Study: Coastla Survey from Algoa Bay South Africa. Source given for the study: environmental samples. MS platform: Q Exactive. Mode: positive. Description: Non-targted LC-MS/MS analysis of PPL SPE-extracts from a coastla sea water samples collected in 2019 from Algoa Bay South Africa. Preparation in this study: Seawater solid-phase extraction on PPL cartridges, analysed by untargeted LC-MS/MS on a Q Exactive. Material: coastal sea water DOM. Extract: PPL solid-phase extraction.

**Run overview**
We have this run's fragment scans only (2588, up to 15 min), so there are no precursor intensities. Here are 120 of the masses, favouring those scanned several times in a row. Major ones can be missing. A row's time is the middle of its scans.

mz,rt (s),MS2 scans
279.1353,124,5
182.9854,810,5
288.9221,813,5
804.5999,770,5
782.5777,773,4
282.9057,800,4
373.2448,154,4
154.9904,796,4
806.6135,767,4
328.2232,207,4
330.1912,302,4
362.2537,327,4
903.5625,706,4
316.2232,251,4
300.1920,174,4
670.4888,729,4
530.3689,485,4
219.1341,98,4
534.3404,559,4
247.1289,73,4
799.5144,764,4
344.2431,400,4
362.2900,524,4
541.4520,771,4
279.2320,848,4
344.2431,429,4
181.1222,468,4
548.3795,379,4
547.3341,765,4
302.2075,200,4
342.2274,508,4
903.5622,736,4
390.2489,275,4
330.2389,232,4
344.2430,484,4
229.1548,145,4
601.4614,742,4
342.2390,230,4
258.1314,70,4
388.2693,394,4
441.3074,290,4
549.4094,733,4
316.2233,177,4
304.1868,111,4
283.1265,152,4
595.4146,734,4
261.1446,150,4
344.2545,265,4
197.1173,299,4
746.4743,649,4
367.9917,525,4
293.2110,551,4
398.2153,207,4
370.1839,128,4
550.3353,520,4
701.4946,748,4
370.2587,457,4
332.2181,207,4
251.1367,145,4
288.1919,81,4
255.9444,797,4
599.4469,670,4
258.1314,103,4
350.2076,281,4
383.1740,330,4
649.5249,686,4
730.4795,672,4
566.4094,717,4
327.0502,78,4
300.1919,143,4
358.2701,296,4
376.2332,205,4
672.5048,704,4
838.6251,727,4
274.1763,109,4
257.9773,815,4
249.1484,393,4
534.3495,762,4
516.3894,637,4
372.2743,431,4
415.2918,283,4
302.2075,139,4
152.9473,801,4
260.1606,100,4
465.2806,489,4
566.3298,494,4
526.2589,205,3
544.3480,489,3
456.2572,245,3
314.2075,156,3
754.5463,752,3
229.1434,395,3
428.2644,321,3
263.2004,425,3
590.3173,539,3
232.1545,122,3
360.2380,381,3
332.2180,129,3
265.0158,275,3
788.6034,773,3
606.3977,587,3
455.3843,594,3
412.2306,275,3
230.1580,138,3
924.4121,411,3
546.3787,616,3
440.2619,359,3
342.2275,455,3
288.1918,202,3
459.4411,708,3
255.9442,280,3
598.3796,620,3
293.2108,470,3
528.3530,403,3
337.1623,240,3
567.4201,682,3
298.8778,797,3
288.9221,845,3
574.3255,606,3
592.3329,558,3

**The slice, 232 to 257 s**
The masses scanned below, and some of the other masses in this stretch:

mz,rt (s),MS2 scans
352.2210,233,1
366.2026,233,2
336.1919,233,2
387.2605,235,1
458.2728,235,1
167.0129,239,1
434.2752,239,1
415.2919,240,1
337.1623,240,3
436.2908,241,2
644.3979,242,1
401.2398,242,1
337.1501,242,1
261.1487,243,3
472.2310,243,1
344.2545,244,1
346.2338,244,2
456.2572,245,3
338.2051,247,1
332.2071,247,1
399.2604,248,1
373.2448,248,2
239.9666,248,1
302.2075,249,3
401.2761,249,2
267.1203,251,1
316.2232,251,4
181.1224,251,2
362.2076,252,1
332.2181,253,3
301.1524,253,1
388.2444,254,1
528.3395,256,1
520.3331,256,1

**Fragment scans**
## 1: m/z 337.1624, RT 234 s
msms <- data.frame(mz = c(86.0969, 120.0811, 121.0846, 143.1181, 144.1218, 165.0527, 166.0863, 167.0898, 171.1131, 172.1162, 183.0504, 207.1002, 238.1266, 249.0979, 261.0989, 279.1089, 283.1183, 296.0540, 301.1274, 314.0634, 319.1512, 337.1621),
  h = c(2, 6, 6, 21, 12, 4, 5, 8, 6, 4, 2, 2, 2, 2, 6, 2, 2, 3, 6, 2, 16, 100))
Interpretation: Fragments with one fitting formula: 171.1131 C8H15N2O2+, 143.1181 C7H15N2O+, 120.0811 C8H10N+, 86.0969 C5H12N+. Commonly read as 120.0811 (phenylalanine immonium), though other structures fit.

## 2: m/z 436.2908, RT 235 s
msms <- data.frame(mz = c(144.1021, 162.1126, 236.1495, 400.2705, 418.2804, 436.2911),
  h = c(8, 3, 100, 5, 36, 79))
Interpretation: C21H42NO8+ fits the precursor's mass; [M+H]+ of C21H41NO8. Structure not assigned.
Annotated peaks:
436.2911 C21H42NO8+ (precursor)
418.2804 C21H40NO7+ loss of H2O
400.2705 C21H38NO6+ loss of 2 H2O
236.1495 C10H22NO5+
144.1021 C7H14NO2+

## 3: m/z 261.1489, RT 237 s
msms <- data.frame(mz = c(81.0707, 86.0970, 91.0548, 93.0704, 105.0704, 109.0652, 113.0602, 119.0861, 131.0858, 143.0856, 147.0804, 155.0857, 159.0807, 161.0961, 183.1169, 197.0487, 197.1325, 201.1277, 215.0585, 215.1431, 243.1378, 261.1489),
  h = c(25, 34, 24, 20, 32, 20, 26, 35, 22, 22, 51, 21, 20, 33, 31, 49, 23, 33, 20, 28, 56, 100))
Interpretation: Neutral losses: H2O to 243.1378, CH2O2 to 215.1431, C2H4O2 to 201.1277, CH2O2 + H2O to 197.1325. Fragments with one fitting formula: 155.0857 C12H11+, 143.0856 C11H11+, 131.0858 C10H11+, 119.0861 C9H11+, 113.0602 C6H9O2+, 109.0652 C7H9O+, 105.0704 C8H9+, 93.0704 C7H9+, 91.0548 C7H7+, 86.0970 C5H12N+. Commonly read as 91.0548 (benzyl or tropylium), 86.0970 (leucine or isoleucine immonium), though other structures fit.

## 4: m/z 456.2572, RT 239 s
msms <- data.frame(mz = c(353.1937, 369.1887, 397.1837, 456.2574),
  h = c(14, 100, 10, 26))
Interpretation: Tentative formulas, best first: C21H39NNaO8+ 0.41; C27H38NO3S+ 0.35.

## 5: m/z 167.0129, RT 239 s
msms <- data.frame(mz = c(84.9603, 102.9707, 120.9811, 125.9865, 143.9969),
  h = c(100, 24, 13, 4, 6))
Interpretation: Likely inorganic or metal-containing ion.

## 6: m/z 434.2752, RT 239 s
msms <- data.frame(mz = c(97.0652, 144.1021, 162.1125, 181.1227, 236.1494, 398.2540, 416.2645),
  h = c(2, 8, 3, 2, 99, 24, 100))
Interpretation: Level 4: C21H39NO8 | [M+H]+.
Annotated peaks:
416.2645 C21H38NO7+ loss of H2O
398.2540 C21H36NO6+ loss of 2 H2O
236.1494 C10H22NO5+ loss of C11H18O3
144.1021 C7H14NO2+

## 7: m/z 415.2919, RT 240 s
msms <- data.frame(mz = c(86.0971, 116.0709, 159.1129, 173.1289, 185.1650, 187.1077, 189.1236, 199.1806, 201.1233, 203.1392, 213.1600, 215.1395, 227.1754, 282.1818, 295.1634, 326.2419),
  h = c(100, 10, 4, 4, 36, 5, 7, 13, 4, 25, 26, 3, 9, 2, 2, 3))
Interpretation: C20H39N4O5+; most likely C20H38N4O5 as [M+H]+. No structure assigned.
Annotated peaks:
227.1754 C12H23N2O2+ loss of C8H16N2O3
213.1600 C11H21N2O2+
203.1392 C9H19N2O3+
201.1233 C9H17N2O3+
199.1806 C11H23N2O+
189.1236 C8H17N2O3+
187.1077 C8H15N2O3+
185.1650 C10H21N2O+
173.1289 C8H17N2O2+
159.1129 C7H15N2O2+
116.0709 C5H10NO2+
86.0971 C5H12N+

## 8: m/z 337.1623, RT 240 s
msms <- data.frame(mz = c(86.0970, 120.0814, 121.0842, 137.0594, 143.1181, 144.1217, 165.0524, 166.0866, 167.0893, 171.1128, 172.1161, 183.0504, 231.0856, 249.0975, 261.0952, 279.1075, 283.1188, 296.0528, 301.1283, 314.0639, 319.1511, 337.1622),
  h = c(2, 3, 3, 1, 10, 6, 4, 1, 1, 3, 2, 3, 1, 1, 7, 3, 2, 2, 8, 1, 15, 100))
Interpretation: Neutral losses: H2O to 319.1511. Fragments with one fitting formula: 171.1128 C8H15N2O2+, 143.1181 C7H15N2O+, 120.0814 C8H10N+, 86.0970 C5H12N+. Commonly read as 120.0814 (phenylalanine immonium), though other structures fit.

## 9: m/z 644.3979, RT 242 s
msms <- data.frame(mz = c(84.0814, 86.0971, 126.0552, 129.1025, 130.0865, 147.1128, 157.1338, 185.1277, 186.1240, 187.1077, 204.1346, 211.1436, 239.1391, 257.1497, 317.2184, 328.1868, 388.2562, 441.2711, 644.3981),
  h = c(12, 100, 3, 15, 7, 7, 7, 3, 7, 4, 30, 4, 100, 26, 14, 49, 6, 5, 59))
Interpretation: Fragments with one fitting formula: 157.1338 C8H17N2O+, 147.1128 C6H15N2O2+, 130.0865 C6H12NO2+, 129.1025 C6H13N2O+, 86.0971 C5H12N+, 84.0814 C5H10N+. Commonly read as 86.0971 (leucine or isoleucine immonium), though other structures fit.

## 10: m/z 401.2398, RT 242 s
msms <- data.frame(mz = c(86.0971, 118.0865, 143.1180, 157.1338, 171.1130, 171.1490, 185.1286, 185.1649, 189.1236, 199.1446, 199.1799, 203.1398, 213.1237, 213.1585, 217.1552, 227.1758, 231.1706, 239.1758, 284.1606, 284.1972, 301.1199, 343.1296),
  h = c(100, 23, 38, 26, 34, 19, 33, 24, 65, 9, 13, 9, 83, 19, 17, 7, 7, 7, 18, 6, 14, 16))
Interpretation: Composition C18H33N4O6+; not identified further.
Annotated peaks:
284.1972 C14H26N3O3+ loss of C4H7NO3
284.1606 C13H22N3O4+ loss of C5H11NO2
239.1758 C13H23N2O2+ loss of C5H10N2O4
231.1706 C11H23N2O3+ loss of C7H10N2O3
227.1758 C12H23N2O2+ loss of C6H10N2O4
217.1552 C10H21N2O3+ loss of C8H12N2O3
213.1237 C10H17N2O3+ loss of C8H16N2O3
203.1398 C9H19N2O3+ loss of C9H14N2O3
199.1799 C11H23N2O+
199.1446 C10H19N2O2+
189.1236 C8H17N2O3+
185.1649 C10H21N2O+
185.1286 C9H17N2O2+
171.1490 C9H19N2O+
171.1130 C8H15N2O2+
157.1338 C8H17N2O+
143.1180 C7H15N2O+
118.0865 C5H12NO2+
86.0971 C5H12N+

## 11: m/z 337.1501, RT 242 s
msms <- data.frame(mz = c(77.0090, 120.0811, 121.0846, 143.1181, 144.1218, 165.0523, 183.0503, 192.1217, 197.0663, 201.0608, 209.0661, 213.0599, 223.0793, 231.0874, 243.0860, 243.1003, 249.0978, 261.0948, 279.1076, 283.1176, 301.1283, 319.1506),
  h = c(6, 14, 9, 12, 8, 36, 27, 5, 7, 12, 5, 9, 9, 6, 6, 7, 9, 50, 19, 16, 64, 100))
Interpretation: Neutral losses: 2 H2O to 301.1283. Fragments with one fitting formula: 143.1181 C7H15N2O+, 120.0811 C8H10N+.

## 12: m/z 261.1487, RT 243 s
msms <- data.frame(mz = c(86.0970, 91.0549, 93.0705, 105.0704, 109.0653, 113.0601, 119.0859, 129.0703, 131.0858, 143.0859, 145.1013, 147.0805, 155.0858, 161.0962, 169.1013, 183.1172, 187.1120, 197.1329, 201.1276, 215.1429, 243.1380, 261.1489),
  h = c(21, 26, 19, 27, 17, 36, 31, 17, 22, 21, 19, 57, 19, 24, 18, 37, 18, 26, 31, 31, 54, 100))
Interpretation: Neutral losses: H2O to 243.1380, CH2O2 to 215.1429, C2H4O2 to 201.1276, CH2O2 + H2O to 197.1329. Fragments with one fitting formula: 169.1013 C13H13+, 155.0858 C12H11+, 145.1013 C11H13+, 143.0859 C11H11+, 131.0858 C10H11+, 129.0703 C10H9+, 119.0859 C9H11+, 113.0601 C6H9O2+, 109.0653 C7H9O+, 105.0704 C8H9+, 93.0705 C7H9+, 91.0549 C7H7+, 86.0970 C5H12N+. Commonly read as 91.0549 (benzyl or tropylium), 86.0970 (leucine or isoleucine immonium), though other structures fit.

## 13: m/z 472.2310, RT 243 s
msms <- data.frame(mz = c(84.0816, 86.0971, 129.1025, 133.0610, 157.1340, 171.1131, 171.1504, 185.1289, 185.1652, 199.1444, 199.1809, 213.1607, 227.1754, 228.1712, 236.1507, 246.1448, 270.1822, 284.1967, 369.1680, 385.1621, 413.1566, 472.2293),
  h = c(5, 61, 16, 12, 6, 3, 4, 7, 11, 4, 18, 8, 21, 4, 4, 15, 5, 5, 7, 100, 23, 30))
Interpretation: Appears at about the same time as scan 6, and the two masses fit one molecule, C21H39NO8, as [M+H]+ there and [M+K]+ here. Without that clue: Fragments with one fitting formula: 157.1340 C8H17N2O+, 129.1025 C6H13N2O+, 86.0971 C5H12N+. Commonly read as 86.0971 (leucine or isoleucine immonium), though other structures fit.

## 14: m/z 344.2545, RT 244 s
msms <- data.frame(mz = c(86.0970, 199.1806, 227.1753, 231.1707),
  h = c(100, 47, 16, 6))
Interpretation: C17H34N3O4+; most likely C17H33N3O4 as [M+H]+. No structure assigned.
Candidates for C17H33N3O4 [M+H]+, with the chance of each:
Ile-Ile-Val, CCC(C)C(N)C(=O)NC(C(=O)NC(C(=O)O)C(C)C)C(C)CC, p=0.18
Leu-Ile-Val, CCC(C)C(NC(=O)C(N)CC(C)C)C(=O)NC(C(=O)O)C(C)C, p=0.07
Ile-Leu-Val, CCC(C)C(N)C(=O)NC(CC(C)C)C(=O)NC(C(=O)O)C(C)C, p=0.07
Leu-Leu-Val, CC(C)CC(N)C(=O)NC(CC(C)C)C(=O)NC(C(=O)O)C(C)C, p=0.05
not listed, p=0.63
Annotated peaks:
231.1707 C11H23N2O3+ loss of C6H11NO
227.1753 C12H23N2O2+ loss of C5H11NO2
199.1806 C11H23N2O+ loss of C6H11NO3
86.0970 C5H12N+

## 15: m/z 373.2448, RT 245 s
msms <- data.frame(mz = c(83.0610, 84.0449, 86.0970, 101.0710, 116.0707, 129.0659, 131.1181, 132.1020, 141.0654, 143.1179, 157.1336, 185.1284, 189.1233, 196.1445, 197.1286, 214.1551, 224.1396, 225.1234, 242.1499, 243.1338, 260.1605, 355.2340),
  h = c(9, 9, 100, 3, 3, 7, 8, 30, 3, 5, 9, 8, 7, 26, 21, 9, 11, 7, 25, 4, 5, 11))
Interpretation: [M+H]+ of C17H32N4O5; a weak lead is Gln-Leu-Ile, CCC(C)C(NC(=O)C(CC(C)C)NC(=O)C(N)CCC(N)=O)C(=O)O or something close to it. Class: Carboxylic acids and derivatives.
Annotated peaks:
355.2340 C17H31N4O4+ loss of H2O
260.1605 C11H22N3O4+ loss of C6H11NO
243.1338 C11H19N2O4+ loss of C6H14N2O
242.1499 C11H20N3O3+ loss of C6H13NO2
225.1234 C11H17N2O3+ loss of C6H16N2O2
224.1396 C11H18N3O2+ loss of C6H15NO3
214.1551 C10H20N3O2+ loss of C7H13NO3
197.1286 C10H17N2O2+ loss of C7H16N2O3
196.1445 C10H18N3O+ loss of C7H15NO4
189.1233 C8H17N2O3+ loss of C9H16N2O2
185.1284 C9H17N2O2+ loss of C8H16N2O3
157.1336 C8H17N2O+
143.1179 C7H15N2O+
132.1020 C6H14NO2+
131.1181 C6H15N2O+
129.0659 C5H9N2O2+
86.0970 C5H12N+
84.0449 C4H6NO+
83.0610 C4H7N2+

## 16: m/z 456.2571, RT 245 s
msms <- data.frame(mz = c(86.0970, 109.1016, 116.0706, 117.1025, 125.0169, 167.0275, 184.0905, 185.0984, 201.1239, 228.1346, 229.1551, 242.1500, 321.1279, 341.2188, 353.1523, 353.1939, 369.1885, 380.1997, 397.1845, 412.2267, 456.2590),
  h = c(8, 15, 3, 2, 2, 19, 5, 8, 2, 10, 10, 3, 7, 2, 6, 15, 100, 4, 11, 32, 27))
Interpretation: Neutral losses: C3H9N to 397.1845. Fragments with one fitting formula: 109.1016 C8H13+, 86.0970 C5H12N+.

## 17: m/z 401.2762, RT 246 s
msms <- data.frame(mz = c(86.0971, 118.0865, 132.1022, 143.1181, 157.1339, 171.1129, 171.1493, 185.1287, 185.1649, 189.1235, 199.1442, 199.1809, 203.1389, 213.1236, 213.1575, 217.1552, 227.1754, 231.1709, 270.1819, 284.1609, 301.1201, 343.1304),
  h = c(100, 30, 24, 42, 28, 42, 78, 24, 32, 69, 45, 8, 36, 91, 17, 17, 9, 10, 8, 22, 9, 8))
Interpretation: C19H37N4O5+; most likely C19H36N4O5 as [M+H]+. No structure assigned.
Annotated peaks:
284.1609 C13H22N3O4+ loss of C6H15NO
270.1819 C13H24N3O3+ loss of C6H13NO2
231.1709 C11H23N2O3+ loss of C8H14N2O2
227.1754 C12H23N2O2+ loss of C7H14N2O3
217.1552 C10H21N2O3+ loss of C9H16N2O2
213.1236 C10H17N2O3+ loss of C9H20N2O2
203.1389 C9H19N2O3+ loss of C10H18N2O2
199.1809 C11H23N2O+
199.1442 C10H19N2O2+
189.1235 C8H17N2O3+
185.1649 C10H21N2O+
185.1287 C9H17N2O2+
171.1493 C9H19N2O+
171.1129 C8H15N2O2+
157.1339 C8H17N2O+
143.1181 C7H15N2O+
132.1022 C6H14NO2+
118.0865 C5H12NO2+
86.0971 C5H12N+

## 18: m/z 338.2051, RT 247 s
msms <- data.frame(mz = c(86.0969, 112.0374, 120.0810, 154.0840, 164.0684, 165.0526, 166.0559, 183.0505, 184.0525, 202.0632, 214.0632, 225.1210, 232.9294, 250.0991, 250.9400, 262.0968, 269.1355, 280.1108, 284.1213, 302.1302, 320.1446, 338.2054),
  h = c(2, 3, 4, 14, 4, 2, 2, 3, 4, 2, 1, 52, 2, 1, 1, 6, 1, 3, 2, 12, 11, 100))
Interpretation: C15H29N3NaO4+; most likely C15H29N3O4 as [M+Na]+. No structure assigned.
Annotated peaks:
338.2054 C15H29N3NaO4+ (precursor)
225.1210 C9H18N2NaO3+ loss of C6H11NO
165.0526 C7H10NaO3+ loss of C8H19N3O
164.0684 C7H11NNaO2+ loss of C8H18N2O2
154.0840 C6H13NNaO2+ loss of C9H16N2O2
120.0810 C8H10N+
112.0374 C3H7NNaO2+

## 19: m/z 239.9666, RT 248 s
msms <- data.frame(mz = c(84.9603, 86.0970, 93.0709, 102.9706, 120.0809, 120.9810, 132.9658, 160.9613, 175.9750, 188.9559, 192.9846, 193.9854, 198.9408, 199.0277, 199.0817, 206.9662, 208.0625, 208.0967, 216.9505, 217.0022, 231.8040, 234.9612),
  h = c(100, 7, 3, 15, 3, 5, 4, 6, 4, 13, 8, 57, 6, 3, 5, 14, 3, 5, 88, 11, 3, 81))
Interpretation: Likely inorganic or metal-containing ion.

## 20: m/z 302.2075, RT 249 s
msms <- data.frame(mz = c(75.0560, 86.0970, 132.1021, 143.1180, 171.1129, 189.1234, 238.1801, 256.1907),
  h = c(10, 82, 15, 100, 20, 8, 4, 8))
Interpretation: C14H28N3O4+; most likely C14H27N3O4 as [M+H]+. No structure assigned.
Candidates for C14H27N3O4 [M+H]+, with the chance of each:
Gly-Ile-Ile, CCC(C)C(NC(=O)C(NC(=O)CN)C(C)CC)C(=O)O, p=0.17
Gly-Leu-Ile, CCC(C)C(NC(=O)C(CC(C)C)NC(=O)CN)C(=O)O, p=0.05
Gly-Ile-Leu, CCC(C)C(NC(=O)CN)C(=O)NC(CC(C)C)C(=O)O, p=0.04
not listed, p=0.74
Annotated peaks:
189.1234 C8H17N2O3+ loss of C6H11NO
171.1129 C8H15N2O2+ loss of C6H13NO2
143.1180 C7H15N2O+ loss of C7H13NO3
132.1021 C6H14NO2+ loss of C8H14N2O2
86.0970 C5H12N+
75.0560 C2H7N2O+

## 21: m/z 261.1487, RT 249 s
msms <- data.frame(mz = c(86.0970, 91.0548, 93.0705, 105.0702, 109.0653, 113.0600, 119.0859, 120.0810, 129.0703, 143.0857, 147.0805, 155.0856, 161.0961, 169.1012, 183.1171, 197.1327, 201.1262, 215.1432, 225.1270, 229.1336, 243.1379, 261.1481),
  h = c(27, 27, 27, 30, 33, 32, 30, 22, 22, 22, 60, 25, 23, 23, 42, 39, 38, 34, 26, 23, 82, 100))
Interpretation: Neutral losses: H2O to 243.1379, 2 H2O to 225.1270, CH2O2 to 215.1432, CH2O2 + H2O to 197.1327. Fragments with one fitting formula: 169.1012 C13H13+, 155.0856 C12H11+, 143.0857 C11H11+, 129.0703 C10H9+, 119.0859 C9H11+, 113.0600 C6H9O2+, 109.0653 C7H9O+, 105.0702 C8H9+, 93.0705 C7H9+, 91.0548 C7H7+, 86.0970 C5H12N+. Commonly read as 91.0548 (benzyl or tropylium), 86.0970 (leucine or isoleucine immonium), though other structures fit.

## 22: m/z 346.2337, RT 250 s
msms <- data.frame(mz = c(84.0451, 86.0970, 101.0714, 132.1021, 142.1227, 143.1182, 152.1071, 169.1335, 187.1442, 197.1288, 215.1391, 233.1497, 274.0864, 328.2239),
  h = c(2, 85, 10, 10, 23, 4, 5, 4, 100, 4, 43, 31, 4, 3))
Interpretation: C16H32N3O5+; most likely C16H31N3O5 as [M+H]+. No structure assigned. Class: Polypeptides.
Candidates for C16H31N3O5 [M+H]+, with the chance of each:
Thr-Ile-Ile, CCC(C)C(NC(=O)C(NC(=O)C(N)C(C)O)C(C)CC)C(=O)O, p=0.13
Thr-Ile-Leu, CCC(C)C(NC(=O)C(N)C(C)O)C(=O)NC(CC(C)C)C(=O)O, p=0.07
Thr-Leu-Ile, CCC(C)C(NC(=O)C(CC(C)C)NC(=O)C(N)C(C)O)C(=O)O, p=0.05
not listed, p=0.75
Annotated peaks:
233.1497 C10H21N2O4+ loss of C6H11NO
215.1391 C10H19N2O3+ loss of C6H13NO2
187.1442 C9H19N2O2+ loss of C7H13NO3
169.1335 C9H17N2O+ loss of C7H15NO4
152.1071 C9H14NO+ loss of C7H18N2O4
143.1182 C7H15N2O+
142.1227 C8H16NO+
132.1021 C6H14NO2+
101.0714 C4H9N2O+
86.0970 C5H12N+

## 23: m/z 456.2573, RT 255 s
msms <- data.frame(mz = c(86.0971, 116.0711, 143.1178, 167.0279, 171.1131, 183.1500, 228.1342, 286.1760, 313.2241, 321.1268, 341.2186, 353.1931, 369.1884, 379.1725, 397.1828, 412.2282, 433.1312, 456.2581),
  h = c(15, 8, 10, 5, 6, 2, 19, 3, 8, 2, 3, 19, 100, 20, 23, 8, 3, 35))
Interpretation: Fragments with one fitting formula: 171.1131 C8H15N2O2+, 143.1178 C7H15N2O+, 116.0711 C5H10NO2+, 86.0971 C5H12N+. Commonly read as 86.0971 (leucine or isoleucine immonium), though other structures fit.

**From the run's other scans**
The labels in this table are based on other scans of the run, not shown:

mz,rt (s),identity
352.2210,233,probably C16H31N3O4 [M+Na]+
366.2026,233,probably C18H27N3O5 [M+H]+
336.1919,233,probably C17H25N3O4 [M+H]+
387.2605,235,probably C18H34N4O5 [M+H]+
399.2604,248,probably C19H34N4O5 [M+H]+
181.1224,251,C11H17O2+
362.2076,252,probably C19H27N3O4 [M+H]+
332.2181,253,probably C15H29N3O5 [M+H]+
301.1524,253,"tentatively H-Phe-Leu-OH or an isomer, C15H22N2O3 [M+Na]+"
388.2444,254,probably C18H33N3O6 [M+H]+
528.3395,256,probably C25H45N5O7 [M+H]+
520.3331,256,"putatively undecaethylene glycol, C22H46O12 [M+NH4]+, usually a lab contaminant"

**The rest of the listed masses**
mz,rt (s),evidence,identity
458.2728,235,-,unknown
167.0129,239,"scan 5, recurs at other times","probably an inorganic or metal-containing ion (perhaps background, or a peak's tail)"
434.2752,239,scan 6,probably C21H39NO8 [M+H]+
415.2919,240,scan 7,probably C20H38N4O5 [M+H]+
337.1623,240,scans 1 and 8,unknown
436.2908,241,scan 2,probably C21H41NO8 [M+H]+
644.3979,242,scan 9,unknown
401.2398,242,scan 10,C18H33N4O6+
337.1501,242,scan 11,unknown
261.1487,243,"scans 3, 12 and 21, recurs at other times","unknown (perhaps background, or a peak's tail)"
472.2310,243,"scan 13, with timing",probably [M+K]+ of the molecule that gives 434.2752 (C21H39NO8)
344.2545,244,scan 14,probably C17H33N3O4 [M+H]+
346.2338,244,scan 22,probably C16H31N3O5 [M+H]+
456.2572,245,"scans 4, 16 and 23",unknown
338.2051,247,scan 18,probably C15H29N3O4 [M+Na]+
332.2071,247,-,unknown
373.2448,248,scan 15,"tentatively Gln-Leu-Ile or an isomer, C17H32N4O5 [M+H]+"
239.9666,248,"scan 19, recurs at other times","probably an inorganic or metal-containing ion (perhaps background, or a peak's tail)"
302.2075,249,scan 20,probably C14H27N3O4 [M+H]+
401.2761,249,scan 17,probably C19H36N4O5 [M+H]+
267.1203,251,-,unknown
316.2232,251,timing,probably [M+H]+ of the molecule that gives 338.2051 (C15H29N3O4)

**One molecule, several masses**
- At 239 s, 2 masses probably come from one molecule, C21H39NO8: 434.2752 [M+H]+ and 472.2310 [M+K]+.
- At 247 s, 2 masses probably come from one molecule, C15H29N3O4: 338.2051 [M+Na]+ and 316.2232 [M+H]+.